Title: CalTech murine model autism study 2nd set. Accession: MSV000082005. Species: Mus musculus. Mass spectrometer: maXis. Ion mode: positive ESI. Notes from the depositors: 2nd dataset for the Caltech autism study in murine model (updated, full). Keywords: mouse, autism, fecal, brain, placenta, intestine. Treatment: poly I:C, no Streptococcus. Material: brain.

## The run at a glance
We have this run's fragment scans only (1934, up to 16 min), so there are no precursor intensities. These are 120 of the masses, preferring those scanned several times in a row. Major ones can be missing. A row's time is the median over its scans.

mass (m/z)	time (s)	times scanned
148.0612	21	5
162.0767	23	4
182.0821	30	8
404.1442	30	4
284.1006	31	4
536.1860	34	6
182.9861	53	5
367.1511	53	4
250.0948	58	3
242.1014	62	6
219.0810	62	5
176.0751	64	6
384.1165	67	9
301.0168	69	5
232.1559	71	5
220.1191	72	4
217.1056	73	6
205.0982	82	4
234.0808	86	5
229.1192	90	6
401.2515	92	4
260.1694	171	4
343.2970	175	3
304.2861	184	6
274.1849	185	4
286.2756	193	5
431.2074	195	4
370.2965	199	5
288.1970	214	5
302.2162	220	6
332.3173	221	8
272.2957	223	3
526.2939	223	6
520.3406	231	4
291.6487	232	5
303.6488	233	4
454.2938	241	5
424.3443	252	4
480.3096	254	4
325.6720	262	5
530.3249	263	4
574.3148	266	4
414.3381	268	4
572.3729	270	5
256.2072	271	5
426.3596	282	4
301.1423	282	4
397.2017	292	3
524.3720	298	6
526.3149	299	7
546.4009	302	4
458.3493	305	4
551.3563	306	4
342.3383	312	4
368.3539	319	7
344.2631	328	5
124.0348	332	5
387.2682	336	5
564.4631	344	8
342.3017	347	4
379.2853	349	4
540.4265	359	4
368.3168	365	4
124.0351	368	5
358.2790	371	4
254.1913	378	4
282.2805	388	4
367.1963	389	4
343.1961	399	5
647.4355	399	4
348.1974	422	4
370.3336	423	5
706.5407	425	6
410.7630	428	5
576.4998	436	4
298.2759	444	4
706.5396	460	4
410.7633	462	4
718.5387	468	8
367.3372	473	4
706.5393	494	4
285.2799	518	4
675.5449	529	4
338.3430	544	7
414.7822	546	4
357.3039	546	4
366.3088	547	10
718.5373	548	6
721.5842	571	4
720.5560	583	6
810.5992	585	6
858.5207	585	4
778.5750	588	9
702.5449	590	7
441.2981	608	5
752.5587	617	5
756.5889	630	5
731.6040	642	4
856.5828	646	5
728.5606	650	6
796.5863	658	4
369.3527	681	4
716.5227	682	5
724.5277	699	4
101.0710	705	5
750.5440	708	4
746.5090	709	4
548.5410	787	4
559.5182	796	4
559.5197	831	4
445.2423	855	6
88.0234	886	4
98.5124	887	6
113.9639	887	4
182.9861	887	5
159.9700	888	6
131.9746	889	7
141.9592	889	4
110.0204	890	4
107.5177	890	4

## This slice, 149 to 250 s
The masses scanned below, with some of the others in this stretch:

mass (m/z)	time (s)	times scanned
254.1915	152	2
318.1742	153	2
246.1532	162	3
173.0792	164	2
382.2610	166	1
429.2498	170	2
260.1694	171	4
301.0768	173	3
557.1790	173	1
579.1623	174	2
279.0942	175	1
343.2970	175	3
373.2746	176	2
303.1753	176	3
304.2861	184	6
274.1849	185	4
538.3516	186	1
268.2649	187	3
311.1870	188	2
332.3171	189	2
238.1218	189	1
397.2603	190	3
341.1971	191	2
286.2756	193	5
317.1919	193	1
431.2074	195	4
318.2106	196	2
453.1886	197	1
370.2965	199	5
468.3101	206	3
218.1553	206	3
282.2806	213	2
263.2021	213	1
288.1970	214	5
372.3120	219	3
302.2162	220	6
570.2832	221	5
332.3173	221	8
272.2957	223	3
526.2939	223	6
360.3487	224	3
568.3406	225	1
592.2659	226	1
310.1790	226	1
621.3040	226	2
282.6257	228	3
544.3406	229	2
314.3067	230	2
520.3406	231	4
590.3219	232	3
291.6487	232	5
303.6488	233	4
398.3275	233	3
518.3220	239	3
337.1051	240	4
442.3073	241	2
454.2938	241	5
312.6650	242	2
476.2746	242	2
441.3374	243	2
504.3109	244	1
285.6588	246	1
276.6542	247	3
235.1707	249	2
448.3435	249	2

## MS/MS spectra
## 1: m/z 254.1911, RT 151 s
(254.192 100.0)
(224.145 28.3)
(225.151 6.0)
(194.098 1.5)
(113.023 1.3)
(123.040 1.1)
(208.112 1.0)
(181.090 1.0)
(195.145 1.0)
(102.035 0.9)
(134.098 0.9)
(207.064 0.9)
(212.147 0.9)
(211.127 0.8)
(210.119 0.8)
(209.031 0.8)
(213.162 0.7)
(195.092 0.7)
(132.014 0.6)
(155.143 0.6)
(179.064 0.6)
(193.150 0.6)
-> Best ion formula, uncertain: C18H24N+. This scan alone may not settle the call. Confidence 0.79.
Assigned peaks: 224.145: C16H18N+ (C2H6 lost) | 254.192: precursor

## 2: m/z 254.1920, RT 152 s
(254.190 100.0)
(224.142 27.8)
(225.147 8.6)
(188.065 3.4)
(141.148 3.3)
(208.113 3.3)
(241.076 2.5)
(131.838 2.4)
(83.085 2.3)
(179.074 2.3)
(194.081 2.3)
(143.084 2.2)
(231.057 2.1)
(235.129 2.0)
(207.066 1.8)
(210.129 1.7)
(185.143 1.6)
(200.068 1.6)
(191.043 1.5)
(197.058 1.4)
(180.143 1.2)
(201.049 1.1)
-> Best ion formula, uncertain: C18H24N+. This scan alone may not settle the call.

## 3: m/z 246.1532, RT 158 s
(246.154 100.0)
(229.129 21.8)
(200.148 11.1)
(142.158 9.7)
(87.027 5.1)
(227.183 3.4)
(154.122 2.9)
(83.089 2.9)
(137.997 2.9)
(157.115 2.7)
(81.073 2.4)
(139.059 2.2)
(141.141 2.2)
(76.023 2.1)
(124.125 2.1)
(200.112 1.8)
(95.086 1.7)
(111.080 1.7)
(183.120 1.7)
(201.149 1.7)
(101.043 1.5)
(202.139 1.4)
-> Best ion formula, uncertain: C12H24NO2S+. This scan alone may not settle the call.

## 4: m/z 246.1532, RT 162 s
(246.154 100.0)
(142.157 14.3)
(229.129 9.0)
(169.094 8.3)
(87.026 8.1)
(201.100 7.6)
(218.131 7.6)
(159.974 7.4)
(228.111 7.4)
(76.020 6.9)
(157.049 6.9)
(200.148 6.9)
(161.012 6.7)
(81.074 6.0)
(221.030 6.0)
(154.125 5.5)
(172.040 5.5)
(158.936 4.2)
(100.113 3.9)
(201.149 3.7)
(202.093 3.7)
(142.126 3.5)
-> Best ion formula, uncertain: C12H24NO2S+. This scan alone may not settle the call.

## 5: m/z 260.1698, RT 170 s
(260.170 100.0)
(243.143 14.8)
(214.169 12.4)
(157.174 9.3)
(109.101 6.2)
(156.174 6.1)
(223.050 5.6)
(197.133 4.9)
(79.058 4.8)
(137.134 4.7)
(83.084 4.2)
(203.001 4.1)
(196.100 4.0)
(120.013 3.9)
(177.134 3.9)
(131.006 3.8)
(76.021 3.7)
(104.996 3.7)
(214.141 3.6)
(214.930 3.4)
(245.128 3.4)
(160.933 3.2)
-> Best ion formula, uncertain: C13H26NO2S+. This scan alone may not settle the call.

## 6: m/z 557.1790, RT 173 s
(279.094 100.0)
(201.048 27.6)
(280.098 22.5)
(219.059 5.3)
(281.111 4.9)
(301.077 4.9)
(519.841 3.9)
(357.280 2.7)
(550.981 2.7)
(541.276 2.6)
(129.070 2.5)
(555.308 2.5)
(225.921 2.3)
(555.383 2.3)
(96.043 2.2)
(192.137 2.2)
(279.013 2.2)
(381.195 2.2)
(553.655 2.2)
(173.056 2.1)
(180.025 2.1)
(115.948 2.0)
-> Best ion formula, uncertain: C36H31O2P2+.

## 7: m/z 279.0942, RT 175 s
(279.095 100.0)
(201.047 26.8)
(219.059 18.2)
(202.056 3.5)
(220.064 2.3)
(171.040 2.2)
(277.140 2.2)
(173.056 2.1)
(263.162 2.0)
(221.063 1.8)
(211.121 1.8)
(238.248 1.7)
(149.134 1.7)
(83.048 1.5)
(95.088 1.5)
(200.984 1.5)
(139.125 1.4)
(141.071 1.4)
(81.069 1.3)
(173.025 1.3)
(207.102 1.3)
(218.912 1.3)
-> [M+H]+ of C18H15OP; best candidate, uncertain: Triphenylphosphine oxide, O=P(c1ccccc1)(c1ccccc1)c1ccccc1. Confidence 0.58. Likely class: Benzene and substituted derivatives.
Assigned peaks: 201.047: C12H10OP+ (C6H6 lost) | 202.056: C12H11OP+• | 279.095: precursor
Candidates for C18H15OP [M+H]+, with the chance of each: Triphenylphosphine oxide, O=P(c1ccccc1)(c1ccccc1)c1ccccc1, p=58% | other, p=42%

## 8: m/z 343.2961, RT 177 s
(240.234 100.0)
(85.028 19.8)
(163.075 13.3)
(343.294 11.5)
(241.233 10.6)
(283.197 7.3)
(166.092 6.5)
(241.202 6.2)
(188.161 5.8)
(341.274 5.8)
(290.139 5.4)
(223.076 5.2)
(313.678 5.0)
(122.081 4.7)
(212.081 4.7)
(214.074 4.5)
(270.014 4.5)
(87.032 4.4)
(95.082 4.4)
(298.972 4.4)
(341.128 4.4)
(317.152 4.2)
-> Composition C19H39N2O3+; not identified further. Confidence 0.94. Likely class: Carboxylic acids and derivatives.
Assigned peaks: 85.028: C4H5O2+ | 122.081: C4H12NO3+ | 163.075: C10H11O2+ | 240.234: C15H30NO+ | 343.294: precursor

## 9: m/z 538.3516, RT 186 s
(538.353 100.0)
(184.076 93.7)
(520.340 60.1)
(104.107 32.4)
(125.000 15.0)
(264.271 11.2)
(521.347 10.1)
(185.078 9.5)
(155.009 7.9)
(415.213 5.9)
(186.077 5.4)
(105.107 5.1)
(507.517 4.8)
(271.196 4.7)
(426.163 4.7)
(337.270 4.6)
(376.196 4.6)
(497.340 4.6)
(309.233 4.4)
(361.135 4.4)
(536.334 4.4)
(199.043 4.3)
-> Composition C26H53NO8P+; not identified further. Confidence 1.00. Likely class: Glycerophospholipids.
Assigned peaks: 104.107: C5H14NO+ | 125.000: C2H6O4P+ | 184.076: C12H10NO+ | 264.271: C18H34N+ | 520.340: C26H51NO7P+ (H2O lost) | 538.353: precursor

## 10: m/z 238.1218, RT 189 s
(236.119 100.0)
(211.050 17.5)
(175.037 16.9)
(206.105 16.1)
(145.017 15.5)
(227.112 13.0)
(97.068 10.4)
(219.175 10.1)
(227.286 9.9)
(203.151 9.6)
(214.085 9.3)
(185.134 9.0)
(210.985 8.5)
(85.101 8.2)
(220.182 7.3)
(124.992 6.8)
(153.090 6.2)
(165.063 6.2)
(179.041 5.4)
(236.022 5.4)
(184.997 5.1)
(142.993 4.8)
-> Best ion formula, uncertain: C14H17NNaO+. This ion alone may not settle the call. Some main peaks are unassigned, so the spectrum may be mixed.

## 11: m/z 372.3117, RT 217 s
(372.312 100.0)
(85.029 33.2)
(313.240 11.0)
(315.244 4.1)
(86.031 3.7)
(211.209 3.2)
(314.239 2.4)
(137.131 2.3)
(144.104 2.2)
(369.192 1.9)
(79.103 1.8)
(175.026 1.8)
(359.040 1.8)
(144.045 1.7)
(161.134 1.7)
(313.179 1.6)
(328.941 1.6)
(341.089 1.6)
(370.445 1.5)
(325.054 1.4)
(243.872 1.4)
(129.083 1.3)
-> Composition C21H42NO4+; not identified further. Confidence 1.00.
Assigned peaks: 85.029: C4H5O2+ | 161.134: C12H17+ | 313.240: C18H33O4+ (C3H9N lost) | 372.312: precursor

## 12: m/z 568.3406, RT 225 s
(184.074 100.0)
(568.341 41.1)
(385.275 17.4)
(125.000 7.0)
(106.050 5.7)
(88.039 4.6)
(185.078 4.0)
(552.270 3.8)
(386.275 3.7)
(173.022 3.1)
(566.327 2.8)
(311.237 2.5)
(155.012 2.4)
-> C30H51NO7P+; most likely C30H50NO7P as [M+H]+. No structure assigned. Confidence 0.87. Likely class: Glycerophospholipids.
Assigned peaks: 88.039: C3H6NO2+ | 106.050: C3H8NO3+ | 125.000: C2H6O4P+ | 184.074: C5H15NO4P+ | 568.341: precursor

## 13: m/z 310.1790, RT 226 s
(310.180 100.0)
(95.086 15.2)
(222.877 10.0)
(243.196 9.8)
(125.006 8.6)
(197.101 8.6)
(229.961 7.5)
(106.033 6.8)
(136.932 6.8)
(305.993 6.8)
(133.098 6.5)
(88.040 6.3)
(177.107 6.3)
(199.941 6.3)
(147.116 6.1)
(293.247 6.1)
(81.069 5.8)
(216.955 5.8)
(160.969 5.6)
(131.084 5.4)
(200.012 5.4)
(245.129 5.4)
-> Small ions: 95.086 C7H11+, 88.040 C3H6NO2+. No formula scored well. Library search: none.

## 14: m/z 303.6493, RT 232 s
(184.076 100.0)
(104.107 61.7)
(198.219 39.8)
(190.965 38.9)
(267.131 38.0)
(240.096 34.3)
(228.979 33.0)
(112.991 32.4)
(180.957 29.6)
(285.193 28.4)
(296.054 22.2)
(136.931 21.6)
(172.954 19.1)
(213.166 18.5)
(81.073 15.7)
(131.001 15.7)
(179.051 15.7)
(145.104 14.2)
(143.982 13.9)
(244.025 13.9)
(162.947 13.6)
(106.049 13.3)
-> No formula scored well. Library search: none.

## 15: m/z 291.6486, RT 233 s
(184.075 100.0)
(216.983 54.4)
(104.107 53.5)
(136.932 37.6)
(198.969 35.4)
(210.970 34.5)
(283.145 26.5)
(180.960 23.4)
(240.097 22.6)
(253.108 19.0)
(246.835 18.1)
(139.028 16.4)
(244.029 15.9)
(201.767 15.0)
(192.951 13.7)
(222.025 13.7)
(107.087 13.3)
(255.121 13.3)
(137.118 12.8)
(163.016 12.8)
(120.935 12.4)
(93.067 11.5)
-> No formula scored well. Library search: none.

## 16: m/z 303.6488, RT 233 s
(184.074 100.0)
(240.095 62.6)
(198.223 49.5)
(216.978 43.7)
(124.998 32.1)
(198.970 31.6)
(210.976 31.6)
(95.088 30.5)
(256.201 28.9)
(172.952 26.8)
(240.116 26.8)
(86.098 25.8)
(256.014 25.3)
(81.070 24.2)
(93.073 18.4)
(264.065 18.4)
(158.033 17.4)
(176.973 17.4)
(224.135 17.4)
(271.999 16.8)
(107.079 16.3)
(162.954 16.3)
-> Small ions: 86.098 C5H12N+, 81.070 C6H9+. No formula scored well. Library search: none.

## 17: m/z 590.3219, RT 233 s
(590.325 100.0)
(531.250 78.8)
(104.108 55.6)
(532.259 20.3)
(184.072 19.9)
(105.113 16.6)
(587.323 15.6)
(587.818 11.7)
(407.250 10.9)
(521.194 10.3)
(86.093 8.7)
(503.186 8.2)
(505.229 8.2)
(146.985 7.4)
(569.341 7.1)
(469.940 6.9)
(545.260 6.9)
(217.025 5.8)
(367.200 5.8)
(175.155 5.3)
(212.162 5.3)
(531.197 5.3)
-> A weak lead: LPC 22:6, C30H50NO7P, [M+Na]+. Confidence 0.65.
Assigned peaks: 104.108: C5H14NO+ | 146.985: C4H4O4P+ | 212.162: C10H23NNaO2+ | 217.025: C6H11NaO5P+ | 531.250: C27H41NaO7P+ (C3H9N lost) | 532.259: C27H42NaO7P+• | 590.325: precursor

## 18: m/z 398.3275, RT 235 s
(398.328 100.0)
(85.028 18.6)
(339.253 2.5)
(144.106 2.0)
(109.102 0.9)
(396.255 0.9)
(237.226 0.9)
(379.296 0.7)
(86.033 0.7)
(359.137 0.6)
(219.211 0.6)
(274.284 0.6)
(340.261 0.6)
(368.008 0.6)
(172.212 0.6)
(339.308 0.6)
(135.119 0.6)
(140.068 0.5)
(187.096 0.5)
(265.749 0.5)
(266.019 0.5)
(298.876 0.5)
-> Composition C23H44NO4+; not identified further. This scan alone may not settle the call. Confidence 0.97.
Assigned peaks: 85.028: C4H5O2+ | 109.102: C8H13+ | 339.253: C20H35O4+ (C3H9N lost) | 398.328: precursor

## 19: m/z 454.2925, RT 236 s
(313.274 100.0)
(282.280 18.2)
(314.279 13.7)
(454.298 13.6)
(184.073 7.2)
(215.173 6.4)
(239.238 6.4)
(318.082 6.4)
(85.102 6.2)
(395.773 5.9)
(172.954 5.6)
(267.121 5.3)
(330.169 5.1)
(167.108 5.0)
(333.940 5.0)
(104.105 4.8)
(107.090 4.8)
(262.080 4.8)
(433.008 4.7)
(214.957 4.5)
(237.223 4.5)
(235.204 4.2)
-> Composition C21H45NO7P+; not identified further. Confidence 0.98. Likely class: Glycerophospholipids.
Assigned peaks: 85.102: C6H13+ | 167.108: C10H15O2+ | 184.073: C5H15NO4P+ | 237.223: C16H29O+ | 239.238: C16H31O+ | 282.280: C18H36NO+ | 313.274: C19H37O3+ | 330.169: C12H29NO7P+ | 454.298: precursor

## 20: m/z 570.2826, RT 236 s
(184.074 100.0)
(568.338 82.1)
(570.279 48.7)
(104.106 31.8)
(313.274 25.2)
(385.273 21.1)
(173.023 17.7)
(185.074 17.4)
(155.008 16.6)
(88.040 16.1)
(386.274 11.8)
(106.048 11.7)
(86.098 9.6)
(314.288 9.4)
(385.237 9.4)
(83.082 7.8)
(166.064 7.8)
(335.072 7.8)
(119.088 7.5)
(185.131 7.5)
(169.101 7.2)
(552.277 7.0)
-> A weak lead: LPS 22:6, C28H44NO9P, [M+H]+. Confidence 0.63.
Assigned peaks: 86.098: C5H12N+ | 88.040: C3H6NO2+ | 166.064: C5H13NO3P+ | 173.023: C3H10O6P+ | 184.074: C5H15NO4P+ | 313.274: C19H37O3+ | 386.274: C24H36NO3+ | 552.277: C28H43NO8P+ (H2O lost) | 570.279: precursor

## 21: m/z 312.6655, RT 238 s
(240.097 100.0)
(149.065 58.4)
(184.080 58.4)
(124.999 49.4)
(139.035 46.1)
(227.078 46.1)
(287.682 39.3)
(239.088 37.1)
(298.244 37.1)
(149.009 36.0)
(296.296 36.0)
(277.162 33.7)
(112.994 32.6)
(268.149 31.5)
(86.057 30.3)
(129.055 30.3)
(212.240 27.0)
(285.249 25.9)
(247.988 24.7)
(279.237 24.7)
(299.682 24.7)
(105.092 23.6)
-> Small ions: 105.092 C5H13O2+. No formula scored well. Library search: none.

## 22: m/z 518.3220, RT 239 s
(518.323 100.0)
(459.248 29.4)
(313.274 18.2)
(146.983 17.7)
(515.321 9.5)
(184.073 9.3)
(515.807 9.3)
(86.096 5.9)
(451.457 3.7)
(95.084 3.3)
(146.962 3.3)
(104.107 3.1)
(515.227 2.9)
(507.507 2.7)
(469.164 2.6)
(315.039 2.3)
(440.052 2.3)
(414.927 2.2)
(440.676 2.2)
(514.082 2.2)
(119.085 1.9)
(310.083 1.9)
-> A weak lead: LPC 16:0, C24H50NO7P, [M+Na]+. Confidence 0.58.
Assigned peaks: 86.096: C5H12N+ | 104.107: C5H14NO+ | 119.085: C9H11+ | 146.983: C2H5NaO4P+ | 313.274: C19H37O3+ | 459.248: C21H41NaO7P+ (C3H9N lost) | 518.323: precursor

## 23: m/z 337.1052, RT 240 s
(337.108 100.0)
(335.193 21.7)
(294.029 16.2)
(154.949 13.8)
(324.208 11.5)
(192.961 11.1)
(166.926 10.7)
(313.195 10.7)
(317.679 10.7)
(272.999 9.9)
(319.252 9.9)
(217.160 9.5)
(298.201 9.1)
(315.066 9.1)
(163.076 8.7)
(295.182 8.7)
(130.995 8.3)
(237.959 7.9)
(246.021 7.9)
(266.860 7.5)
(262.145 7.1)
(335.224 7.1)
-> Best ion formula, uncertain: C20H17O5+. This scan alone may not settle the call.

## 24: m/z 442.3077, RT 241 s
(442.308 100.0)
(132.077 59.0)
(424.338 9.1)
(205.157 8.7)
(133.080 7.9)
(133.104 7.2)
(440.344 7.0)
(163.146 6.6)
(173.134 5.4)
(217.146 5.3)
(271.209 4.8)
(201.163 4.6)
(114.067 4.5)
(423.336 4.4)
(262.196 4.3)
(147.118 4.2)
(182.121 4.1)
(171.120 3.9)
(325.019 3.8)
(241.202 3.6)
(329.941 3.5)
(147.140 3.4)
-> Best ion formula, uncertain: C26H40N3O3+. Confidence 0.57.
Assigned peaks: 114.067: C4H8N3O+ | 132.077: C4H10N3O2+ | 147.118: C11H15+ | 173.134: C13H17+ | 201.163: C15H21+ | 205.157: C12H19N3+• | 442.308: precursor

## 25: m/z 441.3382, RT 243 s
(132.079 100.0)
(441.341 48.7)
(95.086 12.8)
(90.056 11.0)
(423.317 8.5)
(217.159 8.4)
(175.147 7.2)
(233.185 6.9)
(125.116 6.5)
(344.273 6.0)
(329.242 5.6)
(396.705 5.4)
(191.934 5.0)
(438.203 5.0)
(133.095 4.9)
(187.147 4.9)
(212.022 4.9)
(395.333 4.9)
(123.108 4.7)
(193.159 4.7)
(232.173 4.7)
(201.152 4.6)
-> Best ion formula, uncertain: C29H45O3+. Confidence 0.83.
Assigned peaks: 95.086: C7H11+ | 193.159: C13H21O+ | 217.159: C15H21O+ | 395.333: C28H43O+ (CH2O2 lost) | 441.341: precursor

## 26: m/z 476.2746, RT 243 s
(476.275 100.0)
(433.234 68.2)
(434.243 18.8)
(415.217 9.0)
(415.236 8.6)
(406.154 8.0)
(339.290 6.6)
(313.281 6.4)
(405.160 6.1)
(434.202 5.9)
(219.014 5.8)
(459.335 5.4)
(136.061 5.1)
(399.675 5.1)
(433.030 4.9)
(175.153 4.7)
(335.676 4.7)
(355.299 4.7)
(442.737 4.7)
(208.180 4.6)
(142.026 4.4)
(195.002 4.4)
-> A weak lead: LPE 16:0, C21H44NO7P, [M+Na]+. Confidence 0.52.
Assigned peaks: 136.061: C4H10NO4+ | 339.290: C19H40NaO3+ | 433.234: C19H39NaO7P+ (C2H5N lost)

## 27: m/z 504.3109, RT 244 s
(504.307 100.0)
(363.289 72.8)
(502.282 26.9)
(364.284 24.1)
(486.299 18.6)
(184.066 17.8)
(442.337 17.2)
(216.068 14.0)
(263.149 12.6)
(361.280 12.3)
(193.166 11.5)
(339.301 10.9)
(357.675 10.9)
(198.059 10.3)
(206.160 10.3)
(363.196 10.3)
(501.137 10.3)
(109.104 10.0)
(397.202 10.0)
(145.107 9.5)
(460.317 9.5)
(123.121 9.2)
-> LPE 20:3, C25H46NO7P, [M+H]+; lysophosphatidylethanolamine by its class-specific fragments.
Assigned peaks: 216.068: C12H10NO3+ | 363.196: C17H32O6P+ | 363.289: C23H39O3+ | 486.299: C25H45NO6P+ (H2O lost) | 504.307: precursor

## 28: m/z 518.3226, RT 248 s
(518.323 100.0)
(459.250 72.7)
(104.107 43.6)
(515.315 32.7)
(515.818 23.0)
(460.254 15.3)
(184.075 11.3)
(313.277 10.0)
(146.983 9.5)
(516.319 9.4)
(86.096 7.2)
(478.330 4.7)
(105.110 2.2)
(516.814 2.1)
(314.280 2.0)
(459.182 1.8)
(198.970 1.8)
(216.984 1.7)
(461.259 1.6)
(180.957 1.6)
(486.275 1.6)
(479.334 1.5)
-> Probably LPC 16:0, C24H50NO7P, as [M+Na]+. Confidence 0.89.
Assigned peaks: 86.096: C5H12N+ | 104.107: C5H14NO+ | 146.983: C2H5NaO4P+ | 313.277: C19H37O3+ | 459.250: C21H41NaO7P+ (C3H9N lost) | 518.323: precursor

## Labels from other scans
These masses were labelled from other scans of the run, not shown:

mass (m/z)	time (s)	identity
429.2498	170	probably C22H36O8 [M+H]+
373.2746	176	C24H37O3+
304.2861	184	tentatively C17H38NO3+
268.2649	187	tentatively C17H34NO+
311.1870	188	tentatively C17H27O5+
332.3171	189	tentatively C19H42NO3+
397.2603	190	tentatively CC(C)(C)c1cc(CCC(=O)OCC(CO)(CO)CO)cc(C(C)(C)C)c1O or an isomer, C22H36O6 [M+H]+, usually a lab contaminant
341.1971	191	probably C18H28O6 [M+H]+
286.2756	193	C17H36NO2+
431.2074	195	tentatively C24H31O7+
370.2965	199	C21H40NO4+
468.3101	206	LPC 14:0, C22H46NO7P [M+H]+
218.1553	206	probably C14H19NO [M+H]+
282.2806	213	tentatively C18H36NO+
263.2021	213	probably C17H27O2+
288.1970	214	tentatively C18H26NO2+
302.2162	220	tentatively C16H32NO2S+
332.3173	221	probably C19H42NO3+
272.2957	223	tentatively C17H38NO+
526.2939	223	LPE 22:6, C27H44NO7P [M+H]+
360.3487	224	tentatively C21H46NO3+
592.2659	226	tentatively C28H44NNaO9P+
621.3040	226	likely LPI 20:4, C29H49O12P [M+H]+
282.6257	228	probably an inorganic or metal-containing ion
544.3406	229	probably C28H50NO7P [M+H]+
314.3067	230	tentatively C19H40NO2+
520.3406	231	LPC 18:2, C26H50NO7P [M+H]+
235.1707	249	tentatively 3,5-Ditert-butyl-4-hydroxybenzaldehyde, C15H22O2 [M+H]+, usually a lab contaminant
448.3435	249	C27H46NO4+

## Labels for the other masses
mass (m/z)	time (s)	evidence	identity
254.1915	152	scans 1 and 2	tentatively C18H24N+
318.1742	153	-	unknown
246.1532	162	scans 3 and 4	tentatively C12H24NO2S+
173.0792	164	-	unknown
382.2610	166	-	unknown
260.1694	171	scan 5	tentatively C13H26NO2S+
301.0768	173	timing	probably [M+Na]+ of the molecule that gives 279.0942 (tentatively Triphenylphosphine oxide), usually a lab contaminant
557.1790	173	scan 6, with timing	probably [2M+H]+ of the molecule that gives 279.0942 (tentatively Triphenylphosphine oxide), usually a lab contaminant
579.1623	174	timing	probably [2M+Na]+ of the molecule that gives 279.0942 (tentatively Triphenylphosphine oxide), usually a lab contaminant
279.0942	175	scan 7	tentatively Triphenylphosphine oxide, C18H15OP [M+H]+, usually a lab contaminant
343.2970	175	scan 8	C19H39N2O3+
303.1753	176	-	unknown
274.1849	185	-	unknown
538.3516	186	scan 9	C26H53NO8P+
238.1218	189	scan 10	tentatively C14H17NNaO+ (the spectrum may be mixed)
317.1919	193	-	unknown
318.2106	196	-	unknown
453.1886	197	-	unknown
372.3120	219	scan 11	C21H42NO4+
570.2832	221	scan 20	tentatively LPS 22:6, C28H44NO9P [M+H]+
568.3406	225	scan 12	probably C30H50NO7P [M+H]+
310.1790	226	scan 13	unknown
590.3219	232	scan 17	tentatively LPC 22:6, C30H50NO7P [M+Na]+
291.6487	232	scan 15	unknown
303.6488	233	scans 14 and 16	unknown
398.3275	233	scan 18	probably C23H44NO4+
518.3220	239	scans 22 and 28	likely LPC 16:0, C24H50NO7P [M+Na]+
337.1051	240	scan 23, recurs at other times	tentatively C20H17O5+ (perhaps background, or a peak's tail)
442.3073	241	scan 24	tentatively C26H40N3O3+
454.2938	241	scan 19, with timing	probably [M+H]+ of the molecule that gives 476.2746 (tentatively LPE 16:0)
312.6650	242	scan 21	unknown
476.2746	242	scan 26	tentatively LPE 16:0, C21H44NO7P [M+Na]+
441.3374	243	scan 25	tentatively C29H45O3+
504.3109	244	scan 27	LPE 20:3, C25H46NO7P [M+H]+
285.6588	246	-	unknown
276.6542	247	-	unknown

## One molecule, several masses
- At 175 s, 4 masses probably come from one molecule, tentatively Triphenylphosphine oxide (C18H15OP), usually a lab contaminant: 279.0942 [M+H]+, 301.0768 [M+Na]+, 557.1790 [2M+H]+ and 579.1623 [2M+Na]+.
- At 242 s, 2 masses probably come from one molecule, tentatively LPE 16:0 (C21H44NO7P): 476.2746 [M+Na]+ and 454.2938 [M+H]+.